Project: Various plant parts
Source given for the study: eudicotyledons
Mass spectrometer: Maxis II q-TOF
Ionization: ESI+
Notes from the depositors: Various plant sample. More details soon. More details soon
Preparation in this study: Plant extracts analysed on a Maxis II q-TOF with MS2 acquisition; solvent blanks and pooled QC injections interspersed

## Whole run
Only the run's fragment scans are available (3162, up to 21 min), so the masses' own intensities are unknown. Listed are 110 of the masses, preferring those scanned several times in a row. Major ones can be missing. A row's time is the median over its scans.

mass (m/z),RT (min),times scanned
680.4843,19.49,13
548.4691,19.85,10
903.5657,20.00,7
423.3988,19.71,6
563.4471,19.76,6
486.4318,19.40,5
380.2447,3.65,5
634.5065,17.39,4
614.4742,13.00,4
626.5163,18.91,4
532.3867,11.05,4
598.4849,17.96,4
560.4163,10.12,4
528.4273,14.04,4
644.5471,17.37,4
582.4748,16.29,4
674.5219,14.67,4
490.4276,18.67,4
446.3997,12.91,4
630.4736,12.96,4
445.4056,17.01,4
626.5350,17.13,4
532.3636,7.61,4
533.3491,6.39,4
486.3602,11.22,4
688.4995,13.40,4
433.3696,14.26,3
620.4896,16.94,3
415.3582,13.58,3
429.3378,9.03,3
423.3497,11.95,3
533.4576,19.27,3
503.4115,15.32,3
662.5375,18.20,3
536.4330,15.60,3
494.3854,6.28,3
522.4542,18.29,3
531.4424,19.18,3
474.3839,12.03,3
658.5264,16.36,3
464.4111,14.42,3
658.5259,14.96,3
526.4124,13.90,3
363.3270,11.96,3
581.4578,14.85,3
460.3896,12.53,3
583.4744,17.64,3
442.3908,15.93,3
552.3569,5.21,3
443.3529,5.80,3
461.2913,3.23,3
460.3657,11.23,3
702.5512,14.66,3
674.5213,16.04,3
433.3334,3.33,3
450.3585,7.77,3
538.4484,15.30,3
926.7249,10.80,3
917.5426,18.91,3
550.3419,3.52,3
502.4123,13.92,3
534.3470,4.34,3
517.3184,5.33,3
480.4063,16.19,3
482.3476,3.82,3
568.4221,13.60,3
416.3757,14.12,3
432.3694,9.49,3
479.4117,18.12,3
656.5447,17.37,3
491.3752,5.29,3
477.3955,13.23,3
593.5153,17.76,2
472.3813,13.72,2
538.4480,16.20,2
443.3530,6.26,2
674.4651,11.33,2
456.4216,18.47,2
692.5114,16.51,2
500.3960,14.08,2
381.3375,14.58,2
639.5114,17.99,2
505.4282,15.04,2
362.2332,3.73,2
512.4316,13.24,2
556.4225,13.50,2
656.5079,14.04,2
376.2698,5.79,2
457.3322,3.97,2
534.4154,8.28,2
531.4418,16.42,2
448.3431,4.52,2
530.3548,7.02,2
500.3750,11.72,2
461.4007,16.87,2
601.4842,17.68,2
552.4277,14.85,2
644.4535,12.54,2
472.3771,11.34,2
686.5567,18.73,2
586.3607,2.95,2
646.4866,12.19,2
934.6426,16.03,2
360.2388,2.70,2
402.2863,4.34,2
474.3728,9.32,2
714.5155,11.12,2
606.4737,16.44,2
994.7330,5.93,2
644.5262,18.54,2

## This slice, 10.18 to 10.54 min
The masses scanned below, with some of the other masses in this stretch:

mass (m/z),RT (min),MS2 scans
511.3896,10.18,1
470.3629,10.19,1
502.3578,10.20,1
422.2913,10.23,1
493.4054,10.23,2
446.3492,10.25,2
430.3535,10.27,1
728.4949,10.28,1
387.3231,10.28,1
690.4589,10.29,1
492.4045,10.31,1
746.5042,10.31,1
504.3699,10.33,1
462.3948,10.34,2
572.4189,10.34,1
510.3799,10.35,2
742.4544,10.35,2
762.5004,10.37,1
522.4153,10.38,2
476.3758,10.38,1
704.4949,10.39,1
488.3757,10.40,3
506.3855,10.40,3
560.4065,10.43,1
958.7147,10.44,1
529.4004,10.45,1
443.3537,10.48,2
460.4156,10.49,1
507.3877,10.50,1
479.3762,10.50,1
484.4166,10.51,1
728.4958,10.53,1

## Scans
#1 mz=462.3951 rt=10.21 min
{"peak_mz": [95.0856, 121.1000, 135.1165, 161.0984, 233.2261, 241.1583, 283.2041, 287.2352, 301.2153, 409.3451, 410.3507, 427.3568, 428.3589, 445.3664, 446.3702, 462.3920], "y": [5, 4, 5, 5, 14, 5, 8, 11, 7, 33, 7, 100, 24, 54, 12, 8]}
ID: Likely formula C29H48O3 ([M+NH4]+, ion C29H52NO3+). (p = 0.99).
Peak formulas, by exact mass:
- 95.0856 C7H11+
- 233.2261 C17H29+
- 241.1583 C17H21O+
- 427.3568 C29H47O2+ loss of H2O + NH3
- 445.3664 C29H49O3+ loss of NH3
- 462.3920 C29H52NO3+ (precursor)

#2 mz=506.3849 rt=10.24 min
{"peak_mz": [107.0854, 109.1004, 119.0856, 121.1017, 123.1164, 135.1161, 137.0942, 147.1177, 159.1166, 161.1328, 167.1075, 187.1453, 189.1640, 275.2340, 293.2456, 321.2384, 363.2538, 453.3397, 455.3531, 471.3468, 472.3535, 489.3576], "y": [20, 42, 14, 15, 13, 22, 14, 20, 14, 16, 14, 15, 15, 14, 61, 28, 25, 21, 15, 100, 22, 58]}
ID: Likely formula C30H48O5 ([M+NH4]+, ion C30H52NO5+). (p = 0.93).
Peak formulas, by exact mass:
- 107.0854 C8H11+
- 119.0856 C9H11+
- 167.1075 C10H15O2+
- 189.1640 C14H21+
- 363.2538 C22H35O4+
- 453.3397 C30H45O3+ loss of 2 H2O + NH3
- 471.3468 C30H47O4+ loss of H2O + NH3
- 472.3535 C30H48O4+•
- 489.3576 C30H49O5+ loss of NH3

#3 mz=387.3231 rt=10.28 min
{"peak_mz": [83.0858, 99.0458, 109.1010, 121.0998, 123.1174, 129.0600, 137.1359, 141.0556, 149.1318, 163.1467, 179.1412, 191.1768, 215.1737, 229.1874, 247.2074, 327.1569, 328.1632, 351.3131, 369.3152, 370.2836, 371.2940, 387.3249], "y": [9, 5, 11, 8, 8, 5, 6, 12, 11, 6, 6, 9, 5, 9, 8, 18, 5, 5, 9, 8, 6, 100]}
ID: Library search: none. Formula: undetermined. Fragments with one fitting formula: 141.0556 C7H9O3+, 109.1010 C8H13+, 83.0858 C6H11+.

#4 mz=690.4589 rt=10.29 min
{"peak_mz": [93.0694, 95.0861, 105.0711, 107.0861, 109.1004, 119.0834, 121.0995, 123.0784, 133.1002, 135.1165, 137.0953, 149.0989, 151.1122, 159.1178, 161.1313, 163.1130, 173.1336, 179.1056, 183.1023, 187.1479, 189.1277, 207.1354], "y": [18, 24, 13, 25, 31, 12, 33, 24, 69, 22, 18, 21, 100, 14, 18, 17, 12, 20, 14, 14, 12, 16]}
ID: Tentative composition C39H64NO9+. (p = 0.53).
Peak formulas, by exact mass:
- 93.0694 C7H9+
- 95.0861 C7H11+
- 105.0711 C8H9+
- 107.0861 C8H11+
- 151.1122 C10H15O+
- 163.1130 C11H15O+
- 173.1336 C13H17+
- 183.1023 C10H15O3+
- 187.1479 C14H19+
- 189.1277 C13H17O+

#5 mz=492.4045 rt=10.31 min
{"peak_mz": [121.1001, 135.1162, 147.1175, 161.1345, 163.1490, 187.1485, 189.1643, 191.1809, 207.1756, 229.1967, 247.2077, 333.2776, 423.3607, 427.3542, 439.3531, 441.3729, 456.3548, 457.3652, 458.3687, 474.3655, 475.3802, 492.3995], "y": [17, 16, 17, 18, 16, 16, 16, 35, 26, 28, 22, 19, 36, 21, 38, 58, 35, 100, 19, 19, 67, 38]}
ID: Ion formula C30H54NO4+; adduct and structure open. This scan alone may not settle the call.

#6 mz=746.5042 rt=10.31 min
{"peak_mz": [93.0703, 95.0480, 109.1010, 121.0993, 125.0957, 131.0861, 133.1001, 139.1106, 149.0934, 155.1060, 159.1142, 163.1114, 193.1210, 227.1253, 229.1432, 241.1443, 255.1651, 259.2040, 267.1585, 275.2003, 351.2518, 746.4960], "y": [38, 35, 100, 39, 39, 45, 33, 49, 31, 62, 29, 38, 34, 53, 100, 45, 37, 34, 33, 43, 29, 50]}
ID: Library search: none. Formula: undetermined. Fragments with one fitting formula: 131.0861 C10H11+, 109.1010 C8H13+, 93.0703 C7H9+.

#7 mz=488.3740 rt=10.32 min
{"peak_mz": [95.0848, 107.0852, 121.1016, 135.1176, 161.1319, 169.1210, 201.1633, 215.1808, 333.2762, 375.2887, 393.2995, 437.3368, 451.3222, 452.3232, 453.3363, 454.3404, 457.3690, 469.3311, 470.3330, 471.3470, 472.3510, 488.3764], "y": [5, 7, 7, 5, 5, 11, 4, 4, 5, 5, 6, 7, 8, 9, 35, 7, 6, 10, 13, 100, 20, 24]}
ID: Likely formula C30H46O4 ([M+NH4]+, ion C30H50NO4+). (p = 0.93).
Peak formulas, by exact mass:
- 107.0852 C8H11+
- 201.1633 C15H21+
- 215.1808 C16H23+
- 375.2887 C24H39O3+
- 393.2995 C24H41O4+ loss of C6H9N
- 453.3363 C30H45O3+ loss of H2O + NH3
- 471.3470 C30H47O4+ loss of NH3
- 488.3764 C30H50NO4+ (precursor)

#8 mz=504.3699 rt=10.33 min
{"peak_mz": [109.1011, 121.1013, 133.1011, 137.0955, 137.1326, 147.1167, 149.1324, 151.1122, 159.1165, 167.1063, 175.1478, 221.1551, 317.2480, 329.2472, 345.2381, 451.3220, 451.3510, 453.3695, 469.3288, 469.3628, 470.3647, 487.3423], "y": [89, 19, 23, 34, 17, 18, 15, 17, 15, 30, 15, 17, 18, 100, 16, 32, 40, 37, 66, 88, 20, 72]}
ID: Tentative composition C30H50NO5+. (p = 0.79).
Peak formulas, by exact mass:
- 109.1011 C8H13+
- 137.1326 C10H17+
- 151.1122 C10H15O+
- 167.1063 C10H15O2+
- 221.1551 C14H21O2+
- 317.2480 C21H33O2+
- 329.2472 C22H33O2+
- 451.3220 C30H43O3+ loss of 2 H2O + NH3
- 487.3423 C30H47O5+ loss of NH3

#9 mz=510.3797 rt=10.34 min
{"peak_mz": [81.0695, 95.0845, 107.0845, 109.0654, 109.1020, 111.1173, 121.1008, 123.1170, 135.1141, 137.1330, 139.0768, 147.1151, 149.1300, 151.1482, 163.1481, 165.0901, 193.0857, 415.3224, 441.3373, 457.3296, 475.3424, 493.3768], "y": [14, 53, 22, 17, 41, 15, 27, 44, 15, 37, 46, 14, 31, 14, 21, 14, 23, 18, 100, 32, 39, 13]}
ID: Likely formula C29H48O6 ([M+NH4]+, ion C29H52NO6+). (p = 0.95).
Peak formulas, by exact mass:
- 81.0695 C6H9+
- 109.0654 C7H9O+
- 109.1020 C8H13+
- 111.1173 C8H15+
- 137.1330 C10H17+
- 139.0768 C8H11O2+
- 151.1482 C11H19+
- 193.0857 C11H13O3+
- 415.3224 C27H43O3+
- 475.3424 C29H47O5+ loss of H2O + NH3
- 493.3768 C29H51NO5+•

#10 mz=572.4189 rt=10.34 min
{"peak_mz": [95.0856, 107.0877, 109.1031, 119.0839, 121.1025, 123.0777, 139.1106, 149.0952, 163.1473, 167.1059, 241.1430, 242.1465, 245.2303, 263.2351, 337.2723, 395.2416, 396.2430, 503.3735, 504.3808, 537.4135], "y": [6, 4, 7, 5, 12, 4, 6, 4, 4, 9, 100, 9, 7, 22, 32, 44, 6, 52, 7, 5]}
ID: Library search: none. Formula: undetermined. Fragments with one fitting formula: 95.0856 C7H11+.

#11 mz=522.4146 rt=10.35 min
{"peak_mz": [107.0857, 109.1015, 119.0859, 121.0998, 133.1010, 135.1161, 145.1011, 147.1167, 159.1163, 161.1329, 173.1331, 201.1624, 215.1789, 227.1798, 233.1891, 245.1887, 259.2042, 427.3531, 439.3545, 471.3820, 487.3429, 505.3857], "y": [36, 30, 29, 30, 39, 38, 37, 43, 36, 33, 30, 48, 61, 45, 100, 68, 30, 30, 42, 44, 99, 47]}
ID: Ion formula C31H56NO5+; adduct and structure open. This scan alone may not settle the call.

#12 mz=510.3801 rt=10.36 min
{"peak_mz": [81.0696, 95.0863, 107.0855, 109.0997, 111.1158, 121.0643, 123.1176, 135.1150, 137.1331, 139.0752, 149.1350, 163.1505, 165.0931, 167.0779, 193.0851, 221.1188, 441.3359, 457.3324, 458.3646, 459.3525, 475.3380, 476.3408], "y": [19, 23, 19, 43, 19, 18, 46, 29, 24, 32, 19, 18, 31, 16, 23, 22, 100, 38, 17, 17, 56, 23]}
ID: Ion formula C29H52NO6+; adduct and structure open.

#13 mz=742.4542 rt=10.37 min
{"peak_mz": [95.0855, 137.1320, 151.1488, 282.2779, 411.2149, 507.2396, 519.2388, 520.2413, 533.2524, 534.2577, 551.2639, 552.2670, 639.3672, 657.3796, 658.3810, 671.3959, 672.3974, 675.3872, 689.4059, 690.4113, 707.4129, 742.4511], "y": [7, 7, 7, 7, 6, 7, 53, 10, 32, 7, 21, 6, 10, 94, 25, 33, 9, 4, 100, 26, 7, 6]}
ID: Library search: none. Formula: undetermined. Fragments with one fitting formula: 151.1488 C11H19+, 95.0855 C7H11+.

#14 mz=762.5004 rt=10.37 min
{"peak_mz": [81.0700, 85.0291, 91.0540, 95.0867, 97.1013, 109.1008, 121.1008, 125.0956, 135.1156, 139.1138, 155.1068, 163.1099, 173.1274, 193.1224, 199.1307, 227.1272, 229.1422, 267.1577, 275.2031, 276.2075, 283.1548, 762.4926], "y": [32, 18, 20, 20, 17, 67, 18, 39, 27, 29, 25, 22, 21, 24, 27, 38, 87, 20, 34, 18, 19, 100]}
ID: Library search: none. Formula: undetermined. Fragments with one fitting formula: 97.1013 C7H13+, 95.0867 C7H11+, 91.0540 C7H7+, 85.0291 C4H5O2+, 81.0700 C6H9+. Possible markers: 91.0540 (benzyl or tropylium).

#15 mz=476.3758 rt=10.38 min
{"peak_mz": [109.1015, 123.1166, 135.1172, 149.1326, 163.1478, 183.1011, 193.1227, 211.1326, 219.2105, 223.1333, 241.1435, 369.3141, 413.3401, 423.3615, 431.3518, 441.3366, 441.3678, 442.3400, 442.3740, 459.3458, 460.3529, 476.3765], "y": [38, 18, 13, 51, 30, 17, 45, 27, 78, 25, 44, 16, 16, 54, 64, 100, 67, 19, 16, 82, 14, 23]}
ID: Likely formula C29H46O4 ([M+NH4]+, ion C29H50NO4+). (p = 0.91).
Peak formulas, by exact mass:
- 109.1015 C8H13+
- 183.1011 C10H15O3+
- 193.1227 C12H17O2+
- 211.1326 C12H19O3+
- 219.2105 C16H27+
- 223.1333 C13H19O3+
- 241.1435 C13H21O4+
- 369.3141 C26H41O+
- 431.3518 C28H47O3+ loss of CH3NO
- 441.3366 C29H45O3+ loss of H2O + NH3
- 459.3458 C29H47O4+ loss of NH3
- 476.3765 C29H50NO4+ (precursor)

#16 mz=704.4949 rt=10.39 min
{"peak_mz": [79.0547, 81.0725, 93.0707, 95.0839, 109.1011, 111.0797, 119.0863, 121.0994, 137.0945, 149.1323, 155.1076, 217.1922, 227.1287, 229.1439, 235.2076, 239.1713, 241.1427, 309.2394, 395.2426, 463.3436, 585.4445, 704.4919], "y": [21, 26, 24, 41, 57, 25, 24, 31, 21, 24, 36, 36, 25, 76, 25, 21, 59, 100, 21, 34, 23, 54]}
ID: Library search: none. Formula: undetermined. Fragments with one fitting formula: 119.0863 C9H11+, 109.1011 C8H13+, 93.0707 C7H9+, 79.0547 C6H7+.

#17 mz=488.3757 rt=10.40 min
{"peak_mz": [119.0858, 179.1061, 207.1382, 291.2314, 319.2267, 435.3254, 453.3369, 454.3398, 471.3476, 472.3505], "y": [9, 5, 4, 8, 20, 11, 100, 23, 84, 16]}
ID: Ion formula C30H50NO4+; adduct and structure open. (p = 0.99).
Peak formulas, by exact mass:
- 119.0858 C9H11+
- 207.1382 C13H19O2+
- 291.2314 C19H31O2+
- 319.2267 C20H31O3+
- 435.3254 C30H43O2+ loss of 2 H2O + NH3
- 453.3369 C30H45O3+ loss of H2O + NH3
- 471.3476 C30H47O4+ loss of NH3

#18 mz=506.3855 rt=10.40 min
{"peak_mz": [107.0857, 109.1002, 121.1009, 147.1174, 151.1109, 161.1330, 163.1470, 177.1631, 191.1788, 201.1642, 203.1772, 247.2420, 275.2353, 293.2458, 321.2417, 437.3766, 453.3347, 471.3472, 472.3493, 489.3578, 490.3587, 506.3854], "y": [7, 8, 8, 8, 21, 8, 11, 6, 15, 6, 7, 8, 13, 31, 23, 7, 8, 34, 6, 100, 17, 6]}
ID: Ion formula C30H52NO5+; adduct and structure open. This ion alone may not settle the call. (p = 0.95).
Peak formulas, by exact mass:
- 107.0857 C8H11+
- 201.1642 C15H21+
- 247.2420 C18H31+
- 321.2417 C20H33O3+
- 471.3472 C30H47O4+ loss of H2O + NH3
- 489.3578 C30H49O5+ loss of NH3
- 506.3854 C30H52NO5+ (precursor)

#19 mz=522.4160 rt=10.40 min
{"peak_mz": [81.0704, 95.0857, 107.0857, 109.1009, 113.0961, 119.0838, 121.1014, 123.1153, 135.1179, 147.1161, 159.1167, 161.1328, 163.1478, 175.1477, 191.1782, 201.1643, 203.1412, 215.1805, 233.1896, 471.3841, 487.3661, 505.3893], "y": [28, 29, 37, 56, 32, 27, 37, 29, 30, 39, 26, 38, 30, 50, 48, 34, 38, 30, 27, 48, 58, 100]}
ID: Tentative composition C31H56NO5+. (p = 0.58).
Peak formulas, by exact mass:
- 81.0704 C6H9+
- 95.0857 C7H11+
- 107.0857 C8H11+
- 109.1009 C8H13+
- 113.0961 C7H13O+
- 201.1643 C15H21+
- 215.1805 C16H23+
- 233.1896 C16H25O+
- 505.3893 C31H53O5+ loss of NH3
Chance of each structure for C31H52O5 [M+NH4]+:
- COC(=O)C12CCC(C)(C)CC1C1C(O)CC3C4(C)CCC(O)C(C)(C)C4CCC3(C)C1(C)CC2O: 0.16
- C=C(C)C1CCC2(C)C(CC(O)C3C(C4(C)CCC(C(C)(C)O)O4)CCC32C)C1(C)CCC(=O)OC: 0.03
- something else: 0.81

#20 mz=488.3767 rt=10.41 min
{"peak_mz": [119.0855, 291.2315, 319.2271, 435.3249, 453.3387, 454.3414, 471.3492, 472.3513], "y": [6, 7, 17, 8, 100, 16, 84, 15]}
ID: Likely formula C30H46O4 ([M+NH4]+, ion C30H50NO4+). (p = 0.97).
Peak formulas, by exact mass:
- 119.0855 C9H11+
- 291.2315 C19H31O2+
- 319.2271 C20H31O3+
- 435.3249 C30H43O2+ loss of 2 H2O + NH3
- 453.3387 C30H45O3+ loss of H2O + NH3
- 471.3492 C30H47O4+ loss of NH3

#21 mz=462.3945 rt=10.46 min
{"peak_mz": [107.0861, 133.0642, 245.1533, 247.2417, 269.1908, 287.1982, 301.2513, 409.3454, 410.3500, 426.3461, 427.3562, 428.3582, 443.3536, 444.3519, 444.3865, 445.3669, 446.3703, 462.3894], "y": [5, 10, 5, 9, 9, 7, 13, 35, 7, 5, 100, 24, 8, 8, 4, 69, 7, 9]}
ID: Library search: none. Candidate ion formulas, none certain: C29H52NO3+ 0.90; C27H53NNaO3+ 0.09. If C29H52NO3+: fragments: 445.3669 C29H49O3+, 444.3865 C29H50NO2+, 427.3562 C29H47O2+, 409.3454 C29H45O+, 247.2417 C18H31+, 245.1533 C16H21O2+, 133.0642 C9H9O+, 107.0861 C8H11+. Precursor loses NH3 to 445.3669, H2O + NH3 to 427.3562.

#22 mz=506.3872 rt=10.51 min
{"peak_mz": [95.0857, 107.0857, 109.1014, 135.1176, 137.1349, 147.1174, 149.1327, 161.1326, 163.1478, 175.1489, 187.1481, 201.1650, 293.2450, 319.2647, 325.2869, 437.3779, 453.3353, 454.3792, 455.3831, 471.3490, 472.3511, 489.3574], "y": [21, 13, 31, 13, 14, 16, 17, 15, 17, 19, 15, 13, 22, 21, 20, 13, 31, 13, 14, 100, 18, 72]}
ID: Tentative composition C30H52NO5+. (p = 0.54).
Peak formulas, by exact mass:
- 95.0857 C7H11+
- 107.0857 C8H11+
- 109.1014 C8H13+
- 187.1481 C14H19+
- 201.1650 C15H21+
- 319.2647 C21H35O2+
- 453.3353 C30H45O3+ loss of 2 H2O + NH3
- 471.3490 C30H47O4+ loss of H2O + NH3
- 489.3574 C30H49O5+ loss of NH3

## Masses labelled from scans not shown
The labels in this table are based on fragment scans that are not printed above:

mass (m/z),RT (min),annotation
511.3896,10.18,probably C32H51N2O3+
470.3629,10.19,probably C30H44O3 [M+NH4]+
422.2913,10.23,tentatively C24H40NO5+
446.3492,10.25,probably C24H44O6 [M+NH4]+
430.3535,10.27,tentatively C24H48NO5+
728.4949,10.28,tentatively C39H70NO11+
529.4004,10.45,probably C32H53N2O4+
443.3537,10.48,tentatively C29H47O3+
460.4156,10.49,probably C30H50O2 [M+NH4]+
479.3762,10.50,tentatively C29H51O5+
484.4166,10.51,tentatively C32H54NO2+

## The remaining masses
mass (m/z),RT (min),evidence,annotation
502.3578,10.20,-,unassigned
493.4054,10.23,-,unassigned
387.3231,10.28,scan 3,unassigned
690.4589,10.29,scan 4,tentatively C39H64NO9+
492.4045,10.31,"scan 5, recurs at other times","probably C30H54NO4+ (perhaps background, or a peak's tail)"
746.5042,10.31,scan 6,unassigned
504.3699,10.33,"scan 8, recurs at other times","tentatively C30H50NO5+ (perhaps background, or a peak's tail)"
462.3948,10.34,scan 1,probably C29H48O3 [M+NH4]+
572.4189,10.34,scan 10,unassigned
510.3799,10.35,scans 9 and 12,probably C29H48O6 [M+NH4]+
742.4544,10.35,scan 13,unassigned
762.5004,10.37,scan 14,unassigned
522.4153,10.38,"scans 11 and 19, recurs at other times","probably C31H56NO5+ (perhaps background, or a peak's tail)"
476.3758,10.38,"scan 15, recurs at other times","probably C29H46O4 [M+NH4]+ (perhaps background, or a peak's tail)"
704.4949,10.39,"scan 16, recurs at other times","unassigned (perhaps background, or a peak's tail)"
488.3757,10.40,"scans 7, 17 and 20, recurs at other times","probably C30H46O4 [M+NH4]+ (perhaps background, or a peak's tail)"
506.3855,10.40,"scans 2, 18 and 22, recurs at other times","probably C30H48O5 [M+NH4]+ (perhaps background, or a peak's tail)"
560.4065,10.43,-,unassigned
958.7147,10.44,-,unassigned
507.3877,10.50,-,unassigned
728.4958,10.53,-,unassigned